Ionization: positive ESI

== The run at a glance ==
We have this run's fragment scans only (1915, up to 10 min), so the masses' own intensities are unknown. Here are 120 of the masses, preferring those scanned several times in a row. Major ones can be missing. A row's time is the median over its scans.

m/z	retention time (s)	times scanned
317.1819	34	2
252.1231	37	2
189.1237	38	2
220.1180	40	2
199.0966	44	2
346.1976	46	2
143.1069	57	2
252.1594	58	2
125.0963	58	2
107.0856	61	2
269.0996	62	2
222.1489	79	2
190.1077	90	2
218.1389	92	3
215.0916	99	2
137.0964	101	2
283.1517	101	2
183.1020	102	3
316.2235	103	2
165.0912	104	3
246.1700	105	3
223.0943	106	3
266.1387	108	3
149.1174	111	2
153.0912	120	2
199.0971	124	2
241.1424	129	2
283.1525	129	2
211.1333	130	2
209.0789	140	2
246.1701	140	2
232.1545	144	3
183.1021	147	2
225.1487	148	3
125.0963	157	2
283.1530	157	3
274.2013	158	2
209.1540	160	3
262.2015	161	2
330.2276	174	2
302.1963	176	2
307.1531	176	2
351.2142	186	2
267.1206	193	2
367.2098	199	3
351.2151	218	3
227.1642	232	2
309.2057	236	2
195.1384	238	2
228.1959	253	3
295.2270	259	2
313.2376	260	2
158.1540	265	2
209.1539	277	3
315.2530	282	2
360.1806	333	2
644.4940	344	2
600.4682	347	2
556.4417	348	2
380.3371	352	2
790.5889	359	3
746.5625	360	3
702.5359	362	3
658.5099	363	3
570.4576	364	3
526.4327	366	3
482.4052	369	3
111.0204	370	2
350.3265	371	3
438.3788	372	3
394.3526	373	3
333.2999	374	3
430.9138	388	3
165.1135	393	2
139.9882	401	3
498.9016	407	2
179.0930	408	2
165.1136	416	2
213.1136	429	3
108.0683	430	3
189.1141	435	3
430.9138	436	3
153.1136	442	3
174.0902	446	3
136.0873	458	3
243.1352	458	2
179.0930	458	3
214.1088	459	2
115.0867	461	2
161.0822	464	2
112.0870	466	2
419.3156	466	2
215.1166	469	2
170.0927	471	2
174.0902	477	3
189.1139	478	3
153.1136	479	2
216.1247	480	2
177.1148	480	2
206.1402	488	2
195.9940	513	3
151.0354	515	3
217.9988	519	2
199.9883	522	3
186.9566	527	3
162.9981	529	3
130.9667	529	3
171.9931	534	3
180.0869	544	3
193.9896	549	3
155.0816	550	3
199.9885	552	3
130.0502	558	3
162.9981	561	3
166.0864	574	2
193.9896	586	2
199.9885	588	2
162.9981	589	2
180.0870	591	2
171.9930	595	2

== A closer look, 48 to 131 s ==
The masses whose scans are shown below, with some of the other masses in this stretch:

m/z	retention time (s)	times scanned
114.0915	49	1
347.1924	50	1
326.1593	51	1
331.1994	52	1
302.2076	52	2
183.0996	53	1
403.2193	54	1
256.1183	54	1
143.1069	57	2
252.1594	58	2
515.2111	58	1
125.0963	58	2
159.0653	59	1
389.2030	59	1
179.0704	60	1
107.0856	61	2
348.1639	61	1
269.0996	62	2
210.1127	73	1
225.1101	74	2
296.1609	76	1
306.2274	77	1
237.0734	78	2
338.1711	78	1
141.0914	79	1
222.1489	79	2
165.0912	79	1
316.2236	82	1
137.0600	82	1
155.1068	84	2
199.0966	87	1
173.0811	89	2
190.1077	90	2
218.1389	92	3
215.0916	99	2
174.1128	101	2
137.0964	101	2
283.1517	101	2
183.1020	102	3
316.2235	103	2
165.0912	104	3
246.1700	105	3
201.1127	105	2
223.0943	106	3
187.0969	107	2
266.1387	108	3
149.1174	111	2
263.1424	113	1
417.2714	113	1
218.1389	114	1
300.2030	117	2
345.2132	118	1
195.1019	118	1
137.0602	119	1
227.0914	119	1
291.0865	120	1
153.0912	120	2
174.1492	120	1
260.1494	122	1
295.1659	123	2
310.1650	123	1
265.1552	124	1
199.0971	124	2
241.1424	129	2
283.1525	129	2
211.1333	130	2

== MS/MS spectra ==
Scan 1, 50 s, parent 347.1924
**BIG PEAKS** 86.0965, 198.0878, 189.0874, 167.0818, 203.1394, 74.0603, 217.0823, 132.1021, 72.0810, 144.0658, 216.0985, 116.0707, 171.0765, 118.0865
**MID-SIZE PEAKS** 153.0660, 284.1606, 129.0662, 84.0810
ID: C14H27N4O6+; most likely C14H26N4O6 as [M+H]+. No structure assigned.

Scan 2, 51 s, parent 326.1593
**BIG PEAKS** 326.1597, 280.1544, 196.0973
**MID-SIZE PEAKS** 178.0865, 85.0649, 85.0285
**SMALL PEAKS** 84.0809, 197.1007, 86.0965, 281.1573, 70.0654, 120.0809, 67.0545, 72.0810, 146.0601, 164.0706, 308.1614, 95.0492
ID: Mass differences fit CH2O2 to 280.1544. C16H24NO6+; most likely C16H23NO6 as [M+H]+. No structure assigned.

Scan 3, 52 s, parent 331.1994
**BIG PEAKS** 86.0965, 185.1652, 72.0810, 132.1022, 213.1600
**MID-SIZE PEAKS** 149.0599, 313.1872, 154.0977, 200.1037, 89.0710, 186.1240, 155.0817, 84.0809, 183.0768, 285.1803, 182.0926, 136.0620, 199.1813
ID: C14H27N4O5+; most likely C14H26N4O5 as [M+H]+. No structure assigned.
Structure candidates for C14H26N4O5 [M+H]+, most likely first:
0.06 Gln-Ala-Ile, CCC(C)C(NC(=O)C(C)NC(=O)C(N)CCC(N)=O)C(=O)O
0.05 Gln-Ala-Leu, CC(C)CC(NC(=O)C(C)NC(=O)C(N)CCC(N)=O)C(=O)O
0.89 not listed

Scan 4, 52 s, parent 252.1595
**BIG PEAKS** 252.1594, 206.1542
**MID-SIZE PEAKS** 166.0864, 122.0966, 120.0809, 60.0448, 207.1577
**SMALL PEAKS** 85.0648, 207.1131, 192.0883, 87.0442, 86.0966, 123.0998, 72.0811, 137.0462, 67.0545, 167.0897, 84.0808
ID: Composition C14H22NO3+; not identified further.

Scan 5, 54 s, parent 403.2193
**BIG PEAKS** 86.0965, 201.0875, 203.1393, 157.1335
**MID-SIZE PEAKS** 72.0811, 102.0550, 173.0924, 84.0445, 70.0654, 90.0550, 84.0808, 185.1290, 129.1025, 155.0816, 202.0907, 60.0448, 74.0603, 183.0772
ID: C17H31N4O7+; most likely C17H30N4O7 as [M+H]+. No structure assigned.

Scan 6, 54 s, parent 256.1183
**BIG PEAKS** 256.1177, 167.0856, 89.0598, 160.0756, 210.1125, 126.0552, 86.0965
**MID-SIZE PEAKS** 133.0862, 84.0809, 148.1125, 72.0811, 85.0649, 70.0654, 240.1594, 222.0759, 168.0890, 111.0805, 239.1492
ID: Mass differences fit CH2O2 to 210.1125. Composition C12H18NO5+; not identified further. Another ion of the same compound would help confirm this.

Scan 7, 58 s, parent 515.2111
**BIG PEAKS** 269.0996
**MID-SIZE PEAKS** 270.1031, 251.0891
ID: Unknown.

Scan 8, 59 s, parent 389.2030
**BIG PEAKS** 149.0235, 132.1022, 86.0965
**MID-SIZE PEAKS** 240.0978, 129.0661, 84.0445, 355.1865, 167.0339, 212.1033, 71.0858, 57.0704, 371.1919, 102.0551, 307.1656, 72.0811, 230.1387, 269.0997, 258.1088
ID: C16H29N4O7+; most likely C16H28N4O7 as [M+H]+. No structure assigned.
Structure candidates for C16H28N4O7 [M+H]+, most likely first:
0.18 Glu-Gln-Leu, CC(C)CC(NC(=O)C(CCC(N)=O)NC(=O)C(N)CCC(=O)O)C(=O)O
0.06 Gln-Glu-Leu, CC(C)CC(NC(=O)C(CCC(=O)O)NC(=O)C(N)CCC(N)=O)C(=O)O
0.04 Glu-Gln-Ile, CCC(C)C(NC(=O)C(CCC(N)=O)NC(=O)C(N)CCC(=O)O)C(=O)O
0.72 not listed

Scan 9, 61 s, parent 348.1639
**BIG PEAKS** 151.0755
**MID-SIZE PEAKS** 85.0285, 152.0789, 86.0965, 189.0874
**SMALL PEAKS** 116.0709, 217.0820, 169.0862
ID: Composition C15H26NO8+; not identified further. Likely class: Organooxygen compounds.

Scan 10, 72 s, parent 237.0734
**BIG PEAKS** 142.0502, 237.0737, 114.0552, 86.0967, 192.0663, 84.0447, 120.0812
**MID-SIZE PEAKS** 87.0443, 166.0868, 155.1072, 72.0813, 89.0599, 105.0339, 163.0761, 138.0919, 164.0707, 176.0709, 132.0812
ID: Small ions: 142.0502 C6H8NO3+, 114.0552 C5H8NO2+, 87.0443 C4H7O2+, 86.0967 C5H12N+, 84.0447 C4H6NO+. Commonly read as 86.0967 (leucine or isoleucine immonium), 84.0447 (glutamate or glutamine fragment), though other structures fit.

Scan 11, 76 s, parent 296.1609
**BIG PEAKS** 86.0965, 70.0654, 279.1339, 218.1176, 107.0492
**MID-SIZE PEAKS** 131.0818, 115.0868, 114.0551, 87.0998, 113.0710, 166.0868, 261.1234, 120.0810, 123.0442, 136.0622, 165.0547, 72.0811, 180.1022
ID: Composition C14H22N3O4+; not identified further. Likely class: Carboxylic acids and derivatives.

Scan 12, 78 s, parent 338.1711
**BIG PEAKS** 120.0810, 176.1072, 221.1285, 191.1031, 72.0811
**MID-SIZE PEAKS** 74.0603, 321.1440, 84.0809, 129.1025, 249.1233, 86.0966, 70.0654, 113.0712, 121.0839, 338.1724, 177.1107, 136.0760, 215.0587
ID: C16H24N3O5+; most likely C16H23N3O5 as [M+H]+. No structure assigned.

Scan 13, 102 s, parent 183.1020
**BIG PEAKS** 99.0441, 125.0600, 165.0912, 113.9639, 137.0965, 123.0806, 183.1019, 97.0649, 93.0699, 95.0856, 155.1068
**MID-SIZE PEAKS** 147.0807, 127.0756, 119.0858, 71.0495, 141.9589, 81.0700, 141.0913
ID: Composition C10H15O3+; not identified further.

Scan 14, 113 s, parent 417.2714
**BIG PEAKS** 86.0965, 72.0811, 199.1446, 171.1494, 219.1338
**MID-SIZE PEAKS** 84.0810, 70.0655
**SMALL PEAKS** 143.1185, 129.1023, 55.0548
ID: C19H37N4O6+; most likely C19H36N4O6 as [M+H]+. No structure assigned.
Structure candidates for C19H36N4O6 [M+H]+, most likely first:
0.08 CCC(C)C(NC(=O)C(NC(=O)C(N)C(C)C)C(C)C)C(=O)NC(CO)C(=O)O (in silico)
0.03 CC(C)CC(NC(=O)C(NC(=O)C(N)C(C)C)C(C)C)C(=O)NC(CO)C(=O)O (in silico)
0.89 not listed

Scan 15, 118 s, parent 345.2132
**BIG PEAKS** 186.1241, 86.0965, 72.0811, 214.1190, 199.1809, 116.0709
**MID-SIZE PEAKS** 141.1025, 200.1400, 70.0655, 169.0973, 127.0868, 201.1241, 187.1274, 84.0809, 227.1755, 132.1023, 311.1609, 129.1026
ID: C15H29N4O5+; most likely C15H28N4O5 as [M+H]+. No structure assigned.
Structure candidates for C15H28N4O5 [M+H]+, most likely first:
0.16 Asn-Val-Ile, CCC(C)C(NC(=O)C(NC(=O)C(N)CC(N)=O)C(C)C)C(=O)O
0.06 Asn-Val-Leu, CC(C)CC(NC(=O)C(NC(=O)C(N)CC(N)=O)C(C)C)C(=O)O
0.78 not listed

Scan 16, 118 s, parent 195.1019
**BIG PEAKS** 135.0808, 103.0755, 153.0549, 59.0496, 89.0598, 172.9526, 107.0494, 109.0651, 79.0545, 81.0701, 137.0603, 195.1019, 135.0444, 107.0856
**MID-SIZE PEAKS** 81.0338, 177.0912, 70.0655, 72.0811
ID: Level 4: C11H15O3+.

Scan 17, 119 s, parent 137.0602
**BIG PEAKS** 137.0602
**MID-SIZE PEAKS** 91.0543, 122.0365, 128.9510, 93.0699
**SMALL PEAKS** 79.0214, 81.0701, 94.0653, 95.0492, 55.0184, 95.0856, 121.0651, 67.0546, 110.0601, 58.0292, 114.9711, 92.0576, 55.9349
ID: Composition C8H9O2+; not identified further.

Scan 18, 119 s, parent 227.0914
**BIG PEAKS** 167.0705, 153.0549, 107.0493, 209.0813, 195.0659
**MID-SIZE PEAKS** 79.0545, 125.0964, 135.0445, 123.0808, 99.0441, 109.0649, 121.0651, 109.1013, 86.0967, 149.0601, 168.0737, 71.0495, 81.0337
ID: Level 4: C11H14O5 | [M+H]+.

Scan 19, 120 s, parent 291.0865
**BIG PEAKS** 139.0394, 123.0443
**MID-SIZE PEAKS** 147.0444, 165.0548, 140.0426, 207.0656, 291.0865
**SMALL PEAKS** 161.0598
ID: [M+H]+ of epicatechin (C15H14O6); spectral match. Oc1cc(O)c2c(c1)OC(c1ccc(O)c(O)c1)C(O)C2 Ambiguous: 3`,4,4`,5,7-Pentahydroxyflavan (Oc1cc(O)c2c(c1)OC(c1ccc(O)c(O)c1)CC2O) fits too.

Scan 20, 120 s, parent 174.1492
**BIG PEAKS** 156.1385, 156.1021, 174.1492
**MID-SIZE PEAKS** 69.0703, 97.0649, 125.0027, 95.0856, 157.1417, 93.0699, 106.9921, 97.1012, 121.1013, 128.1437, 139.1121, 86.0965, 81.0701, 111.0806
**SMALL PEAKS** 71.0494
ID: Composition C9H20NO2+; not identified further.
Structure candidates for C9H19NO2 [M+H]+, most likely first:
0.20 9-aminononanoic acid, NCCCCCCCCC(=O)O
0.80 not listed

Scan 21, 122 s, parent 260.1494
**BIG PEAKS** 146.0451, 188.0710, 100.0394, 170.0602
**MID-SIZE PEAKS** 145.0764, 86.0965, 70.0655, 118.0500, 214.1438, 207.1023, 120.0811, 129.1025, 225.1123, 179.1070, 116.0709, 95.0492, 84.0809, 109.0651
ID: C12H22NO5+; most likely C12H21NO5 as [M+H]+. No structure assigned. Likely class: Carboxylic acids and derivatives.

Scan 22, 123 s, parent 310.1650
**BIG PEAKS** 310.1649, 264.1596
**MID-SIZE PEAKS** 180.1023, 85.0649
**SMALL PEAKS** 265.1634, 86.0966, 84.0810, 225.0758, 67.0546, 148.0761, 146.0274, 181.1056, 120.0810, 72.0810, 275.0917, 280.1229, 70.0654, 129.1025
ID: Best ion formula, uncertain: C16H24NO5+.

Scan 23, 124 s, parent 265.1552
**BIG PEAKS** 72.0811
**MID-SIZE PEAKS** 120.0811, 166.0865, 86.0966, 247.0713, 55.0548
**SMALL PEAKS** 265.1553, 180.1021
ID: [M+H]+ of C14H20N2O3. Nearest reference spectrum Valylphenylalanine, CC(C)C(N)C(=O)NC(Cc1ccccc1)C(=O)O; the fit is partial, so an isomer is as likely.

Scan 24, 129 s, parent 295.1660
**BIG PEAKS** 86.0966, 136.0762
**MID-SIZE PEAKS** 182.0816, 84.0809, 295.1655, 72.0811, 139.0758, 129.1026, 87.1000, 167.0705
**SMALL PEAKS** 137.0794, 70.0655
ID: H-Leu-Tyr-OH, CC(C)CC(N)C(=O)NC(Cc1ccc(O)cc1)C(=O)O or a close isomer (C15H22N2O4, [M+H]+).
Structure candidates for C15H22N2O4 [M+H]+, most likely first:
0.27 H-Leu-Tyr-OH, CC(C)CC(N)C(=O)NC(Cc1ccc(O)cc1)C(=O)O
0.07 Ile-Tyr, CCC(C)C(N)C(=O)NC(Cc1ccc(O)cc1)C(=O)O
0.66 not listed

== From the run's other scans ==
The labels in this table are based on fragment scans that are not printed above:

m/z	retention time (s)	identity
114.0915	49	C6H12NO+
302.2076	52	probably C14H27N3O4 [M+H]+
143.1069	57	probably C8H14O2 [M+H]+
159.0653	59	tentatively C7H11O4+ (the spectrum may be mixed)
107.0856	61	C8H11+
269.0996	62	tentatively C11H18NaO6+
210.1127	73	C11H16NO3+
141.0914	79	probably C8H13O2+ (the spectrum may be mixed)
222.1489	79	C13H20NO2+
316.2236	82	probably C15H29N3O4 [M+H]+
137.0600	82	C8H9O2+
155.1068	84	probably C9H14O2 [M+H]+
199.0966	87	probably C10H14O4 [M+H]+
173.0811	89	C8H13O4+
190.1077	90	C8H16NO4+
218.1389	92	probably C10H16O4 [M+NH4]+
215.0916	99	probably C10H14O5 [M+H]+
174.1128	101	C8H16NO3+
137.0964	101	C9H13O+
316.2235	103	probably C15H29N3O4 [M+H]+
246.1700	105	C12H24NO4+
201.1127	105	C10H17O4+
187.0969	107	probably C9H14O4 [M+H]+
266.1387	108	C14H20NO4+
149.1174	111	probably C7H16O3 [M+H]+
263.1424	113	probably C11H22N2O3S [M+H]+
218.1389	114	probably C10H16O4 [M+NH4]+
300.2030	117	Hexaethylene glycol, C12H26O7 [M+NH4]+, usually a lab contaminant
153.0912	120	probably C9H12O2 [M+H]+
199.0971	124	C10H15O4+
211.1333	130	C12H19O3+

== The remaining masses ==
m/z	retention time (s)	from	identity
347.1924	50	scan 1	probably C14H26N4O6 [M+H]+
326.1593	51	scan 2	probably C16H23NO6 [M+H]+
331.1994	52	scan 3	probably C14H26N4O5 [M+H]+
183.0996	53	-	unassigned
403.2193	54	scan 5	probably C17H30N4O7 [M+H]+
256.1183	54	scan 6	probably C12H18NO5+
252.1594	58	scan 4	C14H22NO3+
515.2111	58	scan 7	unassigned
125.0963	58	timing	probably [M+H-H2O]+ of the molecule that gives 143.1069 (C8H14O2)
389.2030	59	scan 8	probably C16H28N4O7 [M+H]+
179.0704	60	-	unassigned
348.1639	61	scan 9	C15H26NO8+
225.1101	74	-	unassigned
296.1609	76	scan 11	C14H22N3O4+
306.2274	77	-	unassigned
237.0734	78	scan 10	unassigned
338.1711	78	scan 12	probably C16H23N3O5 [M+H]+
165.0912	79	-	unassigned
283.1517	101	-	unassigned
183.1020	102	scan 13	C10H15O3+
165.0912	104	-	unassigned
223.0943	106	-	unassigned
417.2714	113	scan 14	probably C19H36N4O6 [M+H]+
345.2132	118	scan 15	probably C15H28N4O5 [M+H]+
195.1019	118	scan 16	C11H15O3+
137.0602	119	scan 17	C8H9O2+
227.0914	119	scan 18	probably C11H14O5 [M+H]+
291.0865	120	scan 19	putatively epicatechin or an isomer, C15H14O6 [M+H]+
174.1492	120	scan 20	C9H20NO2+
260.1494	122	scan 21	probably C12H21NO5 [M+H]+
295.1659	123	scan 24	H-Leu-Tyr-OH or an isomer, C15H22N2O4 [M+H]+
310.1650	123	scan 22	tentatively C16H24NO5+
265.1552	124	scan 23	tentatively Valylphenylalanine or an isomer, C14H20N2O3 [M+H]+
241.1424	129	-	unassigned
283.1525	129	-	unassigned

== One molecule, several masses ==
- At 57 s, 2 masses probably come from one molecule, C8H14O2: 143.1069 [M+H]+ and 125.0963 [M+H-H2O]+.